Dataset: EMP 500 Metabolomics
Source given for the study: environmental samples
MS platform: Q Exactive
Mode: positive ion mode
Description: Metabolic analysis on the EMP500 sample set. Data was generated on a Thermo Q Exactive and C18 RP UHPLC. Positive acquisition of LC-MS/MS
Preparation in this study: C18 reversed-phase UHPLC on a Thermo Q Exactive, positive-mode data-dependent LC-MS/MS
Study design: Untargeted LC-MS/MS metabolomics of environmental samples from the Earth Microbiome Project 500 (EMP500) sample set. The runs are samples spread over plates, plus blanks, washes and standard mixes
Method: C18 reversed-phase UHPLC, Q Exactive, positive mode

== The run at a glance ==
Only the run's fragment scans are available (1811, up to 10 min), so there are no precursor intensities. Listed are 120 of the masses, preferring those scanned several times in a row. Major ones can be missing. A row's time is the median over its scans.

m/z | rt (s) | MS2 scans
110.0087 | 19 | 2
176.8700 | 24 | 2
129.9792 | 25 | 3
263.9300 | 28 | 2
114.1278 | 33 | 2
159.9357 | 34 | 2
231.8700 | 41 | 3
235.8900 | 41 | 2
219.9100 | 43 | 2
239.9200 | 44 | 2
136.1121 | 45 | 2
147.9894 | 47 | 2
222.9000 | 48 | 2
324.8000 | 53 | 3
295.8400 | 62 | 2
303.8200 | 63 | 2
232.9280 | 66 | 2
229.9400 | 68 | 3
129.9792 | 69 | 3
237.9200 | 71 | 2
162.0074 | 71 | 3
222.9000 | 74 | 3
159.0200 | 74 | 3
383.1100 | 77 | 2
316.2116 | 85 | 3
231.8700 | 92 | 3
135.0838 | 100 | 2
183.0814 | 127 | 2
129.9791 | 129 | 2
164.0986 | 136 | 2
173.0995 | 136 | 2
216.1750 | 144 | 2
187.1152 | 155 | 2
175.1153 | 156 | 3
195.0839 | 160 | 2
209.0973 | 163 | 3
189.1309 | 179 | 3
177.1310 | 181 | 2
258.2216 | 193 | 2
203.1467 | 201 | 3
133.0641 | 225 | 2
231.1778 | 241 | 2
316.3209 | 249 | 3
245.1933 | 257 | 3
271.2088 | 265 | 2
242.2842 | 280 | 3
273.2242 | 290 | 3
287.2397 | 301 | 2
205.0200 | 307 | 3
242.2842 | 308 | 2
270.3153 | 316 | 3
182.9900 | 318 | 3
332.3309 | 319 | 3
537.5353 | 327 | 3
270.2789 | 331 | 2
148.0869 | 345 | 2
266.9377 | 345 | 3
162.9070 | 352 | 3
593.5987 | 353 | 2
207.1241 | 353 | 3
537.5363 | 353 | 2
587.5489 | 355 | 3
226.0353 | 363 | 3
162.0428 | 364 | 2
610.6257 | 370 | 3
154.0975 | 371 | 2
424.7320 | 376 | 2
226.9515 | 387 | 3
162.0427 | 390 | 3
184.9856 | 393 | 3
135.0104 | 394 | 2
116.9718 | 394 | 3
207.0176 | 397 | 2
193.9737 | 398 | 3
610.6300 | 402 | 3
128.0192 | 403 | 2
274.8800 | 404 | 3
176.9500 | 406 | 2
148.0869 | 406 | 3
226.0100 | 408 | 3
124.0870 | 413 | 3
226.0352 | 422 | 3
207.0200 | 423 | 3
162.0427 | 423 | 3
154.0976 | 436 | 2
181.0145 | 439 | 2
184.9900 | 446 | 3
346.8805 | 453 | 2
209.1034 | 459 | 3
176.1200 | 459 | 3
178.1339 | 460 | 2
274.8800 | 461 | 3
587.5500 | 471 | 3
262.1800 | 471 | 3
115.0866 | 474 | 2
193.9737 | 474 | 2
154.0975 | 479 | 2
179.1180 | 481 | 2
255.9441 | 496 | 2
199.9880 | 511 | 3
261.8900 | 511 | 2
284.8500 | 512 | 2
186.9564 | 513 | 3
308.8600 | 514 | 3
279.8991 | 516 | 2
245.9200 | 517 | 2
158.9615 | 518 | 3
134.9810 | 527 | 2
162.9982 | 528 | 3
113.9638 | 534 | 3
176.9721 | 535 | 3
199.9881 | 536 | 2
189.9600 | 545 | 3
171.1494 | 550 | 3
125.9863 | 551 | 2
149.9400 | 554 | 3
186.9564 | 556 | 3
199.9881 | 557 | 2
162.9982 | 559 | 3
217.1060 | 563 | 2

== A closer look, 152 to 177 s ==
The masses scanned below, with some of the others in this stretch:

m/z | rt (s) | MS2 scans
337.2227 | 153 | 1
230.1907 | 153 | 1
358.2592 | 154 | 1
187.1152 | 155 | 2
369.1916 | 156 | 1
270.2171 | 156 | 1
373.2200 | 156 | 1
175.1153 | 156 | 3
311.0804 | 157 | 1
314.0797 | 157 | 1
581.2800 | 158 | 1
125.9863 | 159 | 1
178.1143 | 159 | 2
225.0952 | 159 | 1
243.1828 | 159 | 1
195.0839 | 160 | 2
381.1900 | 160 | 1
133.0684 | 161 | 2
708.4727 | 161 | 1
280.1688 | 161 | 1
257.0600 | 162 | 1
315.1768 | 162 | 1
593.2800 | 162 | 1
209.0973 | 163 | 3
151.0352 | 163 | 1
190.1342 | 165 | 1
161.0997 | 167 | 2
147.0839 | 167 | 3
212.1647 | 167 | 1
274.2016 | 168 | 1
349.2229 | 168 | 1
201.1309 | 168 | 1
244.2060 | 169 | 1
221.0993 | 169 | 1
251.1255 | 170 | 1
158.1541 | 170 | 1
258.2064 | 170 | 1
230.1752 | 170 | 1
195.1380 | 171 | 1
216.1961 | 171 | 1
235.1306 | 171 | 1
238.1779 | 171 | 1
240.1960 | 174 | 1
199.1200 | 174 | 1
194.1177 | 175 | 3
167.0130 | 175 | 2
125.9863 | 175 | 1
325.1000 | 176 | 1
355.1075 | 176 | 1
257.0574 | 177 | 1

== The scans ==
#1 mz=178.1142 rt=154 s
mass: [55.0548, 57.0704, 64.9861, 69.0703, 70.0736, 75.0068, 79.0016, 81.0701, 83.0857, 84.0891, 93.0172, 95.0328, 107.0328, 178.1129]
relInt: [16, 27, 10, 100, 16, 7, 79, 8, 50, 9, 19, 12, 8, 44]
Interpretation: Formula: undetermined. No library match.

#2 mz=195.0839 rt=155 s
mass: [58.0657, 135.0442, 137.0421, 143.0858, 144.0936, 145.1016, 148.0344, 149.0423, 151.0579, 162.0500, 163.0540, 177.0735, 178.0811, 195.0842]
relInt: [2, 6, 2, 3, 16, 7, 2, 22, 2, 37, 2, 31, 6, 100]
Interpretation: Ion formula C11H15OS+; adduct and structure open. (p = 1.00).
Fragment ions: 195.0842 C11H15OS+ (precursor); 178.0811 C11H14S+•; 177.0735 C11H13S+; 162.0500 C10H10S+•; 151.0579 C9H11S+; 149.0423 C9H9S+; 145.1016 C11H13+; 144.0936 C11H12+•; 143.0858 C11H11+; 137.0421 C8H9S+

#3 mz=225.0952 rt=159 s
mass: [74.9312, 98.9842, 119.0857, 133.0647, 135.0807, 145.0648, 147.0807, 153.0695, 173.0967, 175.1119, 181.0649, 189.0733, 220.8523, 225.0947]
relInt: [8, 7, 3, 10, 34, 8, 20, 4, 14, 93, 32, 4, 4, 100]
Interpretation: C12H17O2S+; most likely C12H16O2S as [M+H]+. No structure assigned. A better scan would help confirm this. (p = 0.82).
Fragment ions: 225.0947 C12H17O2S+ (precursor); 189.0733 C12H13S+; 175.1119 C12H15O+; 173.0967 C12H13O+; 153.0695 C12H9+; 147.0807 C10H11O+; 145.0648 C10H9O+; 135.0807 C9H11O+; 133.0647 C9H9O+

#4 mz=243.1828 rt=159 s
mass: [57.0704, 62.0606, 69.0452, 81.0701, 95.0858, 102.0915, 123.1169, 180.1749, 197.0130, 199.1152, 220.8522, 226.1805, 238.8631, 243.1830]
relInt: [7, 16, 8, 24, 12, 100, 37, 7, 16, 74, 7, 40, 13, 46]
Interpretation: Low-mass fragments fit 123.1169 C9H15+, 95.0858 C7H11+, 81.0701 C6H9+, 69.0452 C3H5N2+, 62.0606 C2H8NO+, 57.0704 C4H9+. Formula: undetermined. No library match.

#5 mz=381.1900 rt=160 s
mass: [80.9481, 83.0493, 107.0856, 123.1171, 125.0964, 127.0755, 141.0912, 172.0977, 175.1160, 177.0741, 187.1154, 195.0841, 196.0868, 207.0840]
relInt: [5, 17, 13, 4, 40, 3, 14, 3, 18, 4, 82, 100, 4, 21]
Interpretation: Ion formula C20H29O7+; adduct and structure open. A better scan would help confirm this. Some main peaks are unassigned, so the spectrum may be mixed.

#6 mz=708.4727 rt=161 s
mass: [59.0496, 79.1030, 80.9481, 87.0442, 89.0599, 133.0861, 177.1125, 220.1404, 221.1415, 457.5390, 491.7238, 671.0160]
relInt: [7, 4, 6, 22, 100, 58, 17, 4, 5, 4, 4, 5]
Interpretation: C32H70NO15+; most likely C32H66O15 as [M+NH4]+. No structure assigned. (p = 0.83).
Fragment ions: 177.1125 C8H17O4+; 133.0861 C6H13O3+; 89.0599 C4H9O2+; 87.0442 C4H7O2+; 59.0496 C3H7O+

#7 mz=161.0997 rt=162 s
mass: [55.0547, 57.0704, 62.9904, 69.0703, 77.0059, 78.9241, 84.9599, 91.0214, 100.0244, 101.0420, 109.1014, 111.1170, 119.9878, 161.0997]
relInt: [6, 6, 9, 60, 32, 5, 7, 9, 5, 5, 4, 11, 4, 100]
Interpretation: C8H17OS+; most likely C8H16OS as [M+H]+. No structure assigned. (p = 0.85).
Ranked candidates for C8H16OS [M+H]+: 1-sulfinyloctane, CCCCCCCC=S=O 0.22; 3-butyl-1-oxido-2,3,4,5-tetrahydrothiophen-1-ium, CCCCC1CC[S+]([O-])C1 0.04; 2,4,6-trimethylthiane 1-oxide, CC1CC(C)S(=O)C(C)C1 0.04; other 0.70
Fragment ions: 161.0997 C8H17OS+ (precursor); 111.1170 C8H15+; 109.1014 C8H13+; 101.0420 C5H9S+; 91.0214 C3H7OS+; 77.0059 C2H5OS+; 69.0703 C5H9+; 62.9904 CH3OS+; 57.0704 C4H9+; 55.0547 C4H7+

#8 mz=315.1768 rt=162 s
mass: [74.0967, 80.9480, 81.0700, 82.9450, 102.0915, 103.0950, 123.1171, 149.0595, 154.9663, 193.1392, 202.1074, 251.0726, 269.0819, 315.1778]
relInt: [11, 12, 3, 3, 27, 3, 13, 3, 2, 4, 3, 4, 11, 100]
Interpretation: Low-mass fragments fit 123.1171 C9H15+, 81.0700 C6H9+, 74.0967 C4H12N+. Formula: undetermined. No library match.

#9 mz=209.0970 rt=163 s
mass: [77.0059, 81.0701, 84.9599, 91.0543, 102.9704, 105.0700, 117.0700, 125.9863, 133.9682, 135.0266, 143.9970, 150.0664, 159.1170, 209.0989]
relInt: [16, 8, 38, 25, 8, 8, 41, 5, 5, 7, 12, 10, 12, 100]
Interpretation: Ion formula C10H18NaOS+; adduct and structure open. This ion alone may not settle the call.

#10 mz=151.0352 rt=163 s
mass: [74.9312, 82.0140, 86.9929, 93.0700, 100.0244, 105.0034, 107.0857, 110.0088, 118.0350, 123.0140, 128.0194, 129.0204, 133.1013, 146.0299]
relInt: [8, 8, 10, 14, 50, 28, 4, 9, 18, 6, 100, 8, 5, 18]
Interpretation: Likely magnesium adduct ion: MgC5H7N2O2+. (p = 0.79)

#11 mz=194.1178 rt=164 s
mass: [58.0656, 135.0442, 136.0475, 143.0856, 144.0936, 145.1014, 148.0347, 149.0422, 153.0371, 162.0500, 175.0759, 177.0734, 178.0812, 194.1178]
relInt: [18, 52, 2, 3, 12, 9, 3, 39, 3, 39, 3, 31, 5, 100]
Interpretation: [M]+ of C11H16NO2; a weak lead is (4-carboxyphenyl)methyl-trimethylazanium, C[N+](C)(C)Cc1ccc(C(=O)O)cc1 or something close to it.

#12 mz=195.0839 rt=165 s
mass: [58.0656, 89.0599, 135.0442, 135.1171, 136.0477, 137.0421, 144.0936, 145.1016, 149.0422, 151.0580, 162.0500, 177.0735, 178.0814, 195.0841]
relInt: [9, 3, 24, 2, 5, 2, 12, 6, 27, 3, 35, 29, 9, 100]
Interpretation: Best ion formula, uncertain: C11H15OS+. (p = 0.81).
Fragment ions: 195.0841 C11H15OS+ (precursor); 178.0814 C11H14S+•; 177.0735 C11H13S+; 162.0500 C10H10S+•; 151.0580 C9H11S+; 149.0422 C9H9S+; 145.1016 C11H13+; 144.0936 C11H12+•; 137.0421 C8H9S+; 135.1171 C10H15+

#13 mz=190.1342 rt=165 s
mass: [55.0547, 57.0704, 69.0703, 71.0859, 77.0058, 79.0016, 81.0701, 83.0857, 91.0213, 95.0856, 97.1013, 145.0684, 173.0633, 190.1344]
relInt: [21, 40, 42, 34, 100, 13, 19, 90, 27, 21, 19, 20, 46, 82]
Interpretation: C10H21OS+; most likely C10H20OS as [M+H]+. No structure assigned. The selected precursor is its M+1 isotope peak. (p = 0.84)

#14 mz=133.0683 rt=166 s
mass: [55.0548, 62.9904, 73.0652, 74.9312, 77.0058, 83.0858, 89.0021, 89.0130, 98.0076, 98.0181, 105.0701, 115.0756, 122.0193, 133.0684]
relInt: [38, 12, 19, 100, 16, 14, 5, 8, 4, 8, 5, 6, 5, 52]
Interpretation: Best ion formula, uncertain: C6H13OS+. (p = 0.70).
Ranked candidates for C6H12OS [M+H]+: 1-sulfinylhexane, CCCCCC=S=O 0.16; 3-methyl-1-sulfinylpentane, CCC(C)CC=S=O 0.04; other 0.80
Fragment ions: 133.0684 C6H13OS+ (precursor); 83.0858 C6H11+; 77.0058 C2H5OS+; 73.0652 C4H9O+; 62.9904 CH3OS+; 55.0548 C4H7+

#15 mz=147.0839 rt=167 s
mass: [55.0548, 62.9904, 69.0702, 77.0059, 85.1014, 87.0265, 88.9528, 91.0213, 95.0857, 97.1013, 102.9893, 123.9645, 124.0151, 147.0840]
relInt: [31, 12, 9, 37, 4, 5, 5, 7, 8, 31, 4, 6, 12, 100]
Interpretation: C7H15OS+; most likely C7H14OS as [M+H]+. No structure assigned. (p = 0.84).
Fragment ions: 147.0840 C7H15OS+ (precursor); 97.1013 C7H13+; 95.0857 C7H11+; 91.0213 C3H7OS+; 87.0265 C4H7S+; 85.1014 C6H13+; 77.0059 C2H5OS+; 69.0702 C5H9+; 62.9904 CH3OS+; 55.0548 C4H7+

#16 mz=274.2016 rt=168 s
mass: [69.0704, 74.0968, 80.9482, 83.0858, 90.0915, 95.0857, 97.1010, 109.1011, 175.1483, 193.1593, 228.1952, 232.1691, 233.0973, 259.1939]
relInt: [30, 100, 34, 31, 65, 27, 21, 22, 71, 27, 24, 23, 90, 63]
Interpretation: Best ion formula, uncertain: C14H28NO4+. (p = 0.81).
Fragment ions: 228.1952 C13H26NO2+; 193.1593 C13H21O+; 175.1483 C13H19+; 109.1011 C8H13+; 97.1010 C7H13+; 95.0857 C7H11+; 90.0915 C4H12NO+; 83.0858 C6H11+; 74.0968 C4H12N+; 69.0704 C5H9+

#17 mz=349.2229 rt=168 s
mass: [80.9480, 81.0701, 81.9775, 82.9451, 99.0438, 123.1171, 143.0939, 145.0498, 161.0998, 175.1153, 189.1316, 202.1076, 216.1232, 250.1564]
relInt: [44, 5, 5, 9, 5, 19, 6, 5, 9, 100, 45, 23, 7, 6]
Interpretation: Best ion formula, uncertain: C18H37O2S2+. This ion alone may not settle the call. (p = 0.89).
Fragment ions: 189.1316 C10H21OS+; 175.1153 C9H19OS+; 161.0998 C8H17OS+; 123.1171 C9H15+; 99.0438 C5H7O2+; 81.0701 C6H9+

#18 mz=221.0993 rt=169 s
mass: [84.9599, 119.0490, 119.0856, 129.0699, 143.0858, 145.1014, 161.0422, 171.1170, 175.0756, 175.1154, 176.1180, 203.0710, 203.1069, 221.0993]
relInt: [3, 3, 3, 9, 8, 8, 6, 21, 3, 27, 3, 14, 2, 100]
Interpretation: Ion formula C13H17OS+; adduct and structure open. A better scan would help confirm this. (p = 0.93).
Fragment ions: 221.0993 C13H17OS+ (precursor); 171.1170 C13H15+; 161.0422 C10H9S+; 145.1014 C11H13+; 143.0858 C11H11+; 129.0699 C10H9+; 119.0856 C9H11+; 119.0490 C8H7O+

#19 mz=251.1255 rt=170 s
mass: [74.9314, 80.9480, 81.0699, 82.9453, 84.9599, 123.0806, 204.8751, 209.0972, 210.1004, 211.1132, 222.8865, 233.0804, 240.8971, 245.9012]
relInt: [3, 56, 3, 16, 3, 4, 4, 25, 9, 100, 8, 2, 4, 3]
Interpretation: Best ion formula, uncertain: C12H20NaO4+. A better scan would help confirm this. Some main peaks are unassigned, so the spectrum may be mixed.

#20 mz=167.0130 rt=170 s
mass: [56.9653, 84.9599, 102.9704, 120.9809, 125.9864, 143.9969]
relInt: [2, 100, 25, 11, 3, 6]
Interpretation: Likely inorganic or metal-containing ion. (p = 0.80)

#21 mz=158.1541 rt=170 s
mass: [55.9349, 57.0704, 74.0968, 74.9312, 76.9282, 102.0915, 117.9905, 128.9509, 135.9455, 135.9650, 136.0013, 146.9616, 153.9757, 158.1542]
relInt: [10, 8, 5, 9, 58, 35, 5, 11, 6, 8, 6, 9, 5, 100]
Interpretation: Best ion formula, uncertain: C9H20NO+.

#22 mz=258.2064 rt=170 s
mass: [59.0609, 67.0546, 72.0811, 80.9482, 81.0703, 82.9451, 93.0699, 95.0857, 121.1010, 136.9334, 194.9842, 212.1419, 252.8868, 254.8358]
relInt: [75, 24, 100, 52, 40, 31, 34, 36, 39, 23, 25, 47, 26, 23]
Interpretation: Best ion formula, uncertain: C14H28NO3+.

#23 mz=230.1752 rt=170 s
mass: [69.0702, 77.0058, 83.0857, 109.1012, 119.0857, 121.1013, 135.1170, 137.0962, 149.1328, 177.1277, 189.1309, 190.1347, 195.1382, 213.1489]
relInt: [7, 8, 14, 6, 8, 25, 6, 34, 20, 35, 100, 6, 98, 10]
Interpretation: C12H24NO3+; most likely C12H20O3 as [M+NH4]+. No structure assigned. (p = 0.99).
Fragment ions: 213.1489 C12H21O3+; 195.1382 C12H19O2+; 177.1277 C12H17O+; 149.1328 C11H17+; 137.0962 C9H13O+; 135.1170 C10H15+; 121.1013 C9H13+; 119.0857 C9H11+; 109.1012 C8H13+; 83.0857 C6H11+; 69.0702 C5H9+

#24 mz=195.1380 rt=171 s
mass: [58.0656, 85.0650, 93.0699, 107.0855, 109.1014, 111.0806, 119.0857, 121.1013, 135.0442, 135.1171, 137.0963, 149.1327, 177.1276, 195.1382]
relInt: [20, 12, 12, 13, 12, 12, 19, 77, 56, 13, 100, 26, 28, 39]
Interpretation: Comes out with scan 23, and the two masses fit one molecule, C12H20O3, as [M+NH4]+ there and [M+H-H2O]+ here. The ion is then C12H19O2+.
Fragment ions: 195.1382 C12H19O2+ (precursor); 177.1276 C12H17O+; 149.1327 C11H17+; 137.0963 C9H13O+; 135.1171 C10H15+; 121.1013 C9H13+; 119.0857 C9H11+; 111.0806 C7H11O+; 109.1014 C8H13+; 107.0855 C8H11+; 93.0699 C7H9+; 85.0650 C5H9O+

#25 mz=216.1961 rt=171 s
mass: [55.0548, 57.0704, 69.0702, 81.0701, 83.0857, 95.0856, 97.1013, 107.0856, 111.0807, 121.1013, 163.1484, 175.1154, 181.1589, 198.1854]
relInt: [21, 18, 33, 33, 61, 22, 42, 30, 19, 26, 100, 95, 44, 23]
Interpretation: C12H26NO2+; most likely C12H25NO2 as [M+H]+. No structure assigned. (p = 0.86).
Ranked candidates for C12H25NO2 [M+H]+: 12-hydroxydodecanamide, NC(=O)CCCCCCCCCCCO 0.16; 12-Aminododecanoic acid, NCCCCCCCCCCCC(=O)O 0.04; other 0.80
Fragment ions: 198.1854 C12H24NO+; 181.1589 C12H21O+; 163.1484 C12H19+; 121.1013 C9H13+; 111.0807 C7H11O+; 107.0856 C8H11+; 97.1013 C7H13+; 95.0856 C7H11+; 83.0857 C6H11+; 81.0701 C6H9+; 69.0702 C5H9+; 57.0704 C4H9+; 55.0548 C4H7+

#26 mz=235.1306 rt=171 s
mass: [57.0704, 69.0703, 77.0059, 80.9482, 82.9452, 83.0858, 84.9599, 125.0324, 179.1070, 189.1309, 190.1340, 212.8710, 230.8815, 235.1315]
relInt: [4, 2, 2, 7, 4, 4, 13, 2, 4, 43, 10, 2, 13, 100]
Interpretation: Comes out with scan 23, and together they fit one molecule, C12H20O3, as [M+NH4]+ there and [M+Na]+ here. The ion is then C12H20NaO3+.

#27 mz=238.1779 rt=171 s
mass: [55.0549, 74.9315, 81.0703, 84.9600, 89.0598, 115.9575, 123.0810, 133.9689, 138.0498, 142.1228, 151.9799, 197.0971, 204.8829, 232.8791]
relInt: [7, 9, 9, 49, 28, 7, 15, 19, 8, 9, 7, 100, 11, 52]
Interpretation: Elutes with scan 25, and the two masses fit one molecule, C12H25NO2, as [M+H]+ there and [M+Na]+ here. That would make the ion C12H25NNaO2+.

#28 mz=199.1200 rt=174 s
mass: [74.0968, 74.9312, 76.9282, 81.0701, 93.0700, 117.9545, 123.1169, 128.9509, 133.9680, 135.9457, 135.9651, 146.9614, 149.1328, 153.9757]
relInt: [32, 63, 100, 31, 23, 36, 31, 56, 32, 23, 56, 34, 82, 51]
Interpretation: Low-mass fragments fit 123.1169 C9H15+, 93.0700 C7H9+, 81.0701 C6H9+, 74.0968 C4H12N+. Formula: undetermined. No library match.

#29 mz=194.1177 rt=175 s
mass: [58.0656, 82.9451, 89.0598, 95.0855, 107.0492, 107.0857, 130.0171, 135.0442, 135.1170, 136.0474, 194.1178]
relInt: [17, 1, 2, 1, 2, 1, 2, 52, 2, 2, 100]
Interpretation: Ion formula C11H16NO2+; adduct and structure open. (p = 1.00).
Fragment ions: 194.1178 C11H16NO2+ (precursor); 135.1170 C10H15+; 135.0442 C8H7O2+; 107.0492 C7H7O+; 58.0656 C3H8N+

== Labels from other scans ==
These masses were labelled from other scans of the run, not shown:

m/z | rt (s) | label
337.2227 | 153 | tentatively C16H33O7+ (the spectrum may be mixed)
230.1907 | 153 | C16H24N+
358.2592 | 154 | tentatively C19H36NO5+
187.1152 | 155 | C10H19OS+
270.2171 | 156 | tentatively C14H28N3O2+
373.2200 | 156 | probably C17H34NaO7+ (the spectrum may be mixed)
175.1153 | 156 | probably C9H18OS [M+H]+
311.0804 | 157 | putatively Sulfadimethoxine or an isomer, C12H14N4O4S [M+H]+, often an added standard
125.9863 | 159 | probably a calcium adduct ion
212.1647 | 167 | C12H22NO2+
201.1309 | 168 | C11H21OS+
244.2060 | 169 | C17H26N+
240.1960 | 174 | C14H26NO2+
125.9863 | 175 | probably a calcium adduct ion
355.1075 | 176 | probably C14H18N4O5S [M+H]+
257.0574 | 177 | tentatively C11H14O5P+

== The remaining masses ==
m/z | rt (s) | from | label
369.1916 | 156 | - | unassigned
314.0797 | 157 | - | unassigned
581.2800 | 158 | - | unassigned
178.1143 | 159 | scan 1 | unassigned
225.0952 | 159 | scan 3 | probably C12H16O2S [M+H]+
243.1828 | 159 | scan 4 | unassigned
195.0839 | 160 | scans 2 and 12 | C11H15OS+
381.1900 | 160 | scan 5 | probably C20H29O7+ (the spectrum may be mixed)
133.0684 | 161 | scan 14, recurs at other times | tentatively C6H13OS+ (perhaps background, or a peak's tail)
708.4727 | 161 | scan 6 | probably C32H66O15 [M+NH4]+
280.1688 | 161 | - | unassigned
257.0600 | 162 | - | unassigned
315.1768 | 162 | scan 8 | unassigned
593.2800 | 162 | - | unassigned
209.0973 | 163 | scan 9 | probably C10H18NaOS+
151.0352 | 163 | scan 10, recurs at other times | probably a magnesium adduct ion (perhaps background, or a peak's tail)
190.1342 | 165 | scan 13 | perhaps an isotope peak of C10H21OS+
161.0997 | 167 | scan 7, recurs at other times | probably C8H16OS [M+H]+ (perhaps background, or a peak's tail)
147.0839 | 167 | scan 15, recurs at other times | probably C7H14OS [M+H]+ (perhaps background, or a peak's tail)
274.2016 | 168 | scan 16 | tentatively C14H28NO4+
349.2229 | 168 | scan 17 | tentatively C18H37O2S2+
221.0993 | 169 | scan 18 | probably C13H17OS+
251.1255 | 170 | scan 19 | tentatively C12H20NaO4+ (the spectrum may be mixed)
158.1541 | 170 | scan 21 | tentatively C9H20NO+
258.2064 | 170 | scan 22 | tentatively C14H28NO3+
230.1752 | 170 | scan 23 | probably C12H20O3 [M+NH4]+
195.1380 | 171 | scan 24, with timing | probably [M+H-H2O]+ of the molecule that gives 230.1752 (C12H20O3)
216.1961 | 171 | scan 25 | probably C12H25NO2 [M+H]+
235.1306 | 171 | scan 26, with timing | probably [M+Na]+ of the molecule that gives 230.1752 (C12H20O3)
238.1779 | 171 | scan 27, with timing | probably [M+Na]+ of the molecule that gives 216.1961 (C12H25NO2)
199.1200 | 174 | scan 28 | unassigned
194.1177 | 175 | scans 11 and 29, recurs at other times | tentatively (4-carboxyphenyl)methyl-trimethylazanium or an isomer, C11H16NO2 [M]+, usually a lab contaminant (perhaps background, or a peak's tail)
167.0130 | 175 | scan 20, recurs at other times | probably an inorganic or metal-containing ion (perhaps background, or a peak's tail)
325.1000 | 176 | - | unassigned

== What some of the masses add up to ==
- At 170 s, 3 masses probably come from one molecule, C12H20O3: 230.1752 [M+NH4]+, 235.1306 [M+Na]+ and 195.1380 [M+H-H2O]+.
- At 171 s, 2 masses probably come from one molecule, C12H25NO2: 216.1961 [M+H]+ and 238.1779 [M+Na]+.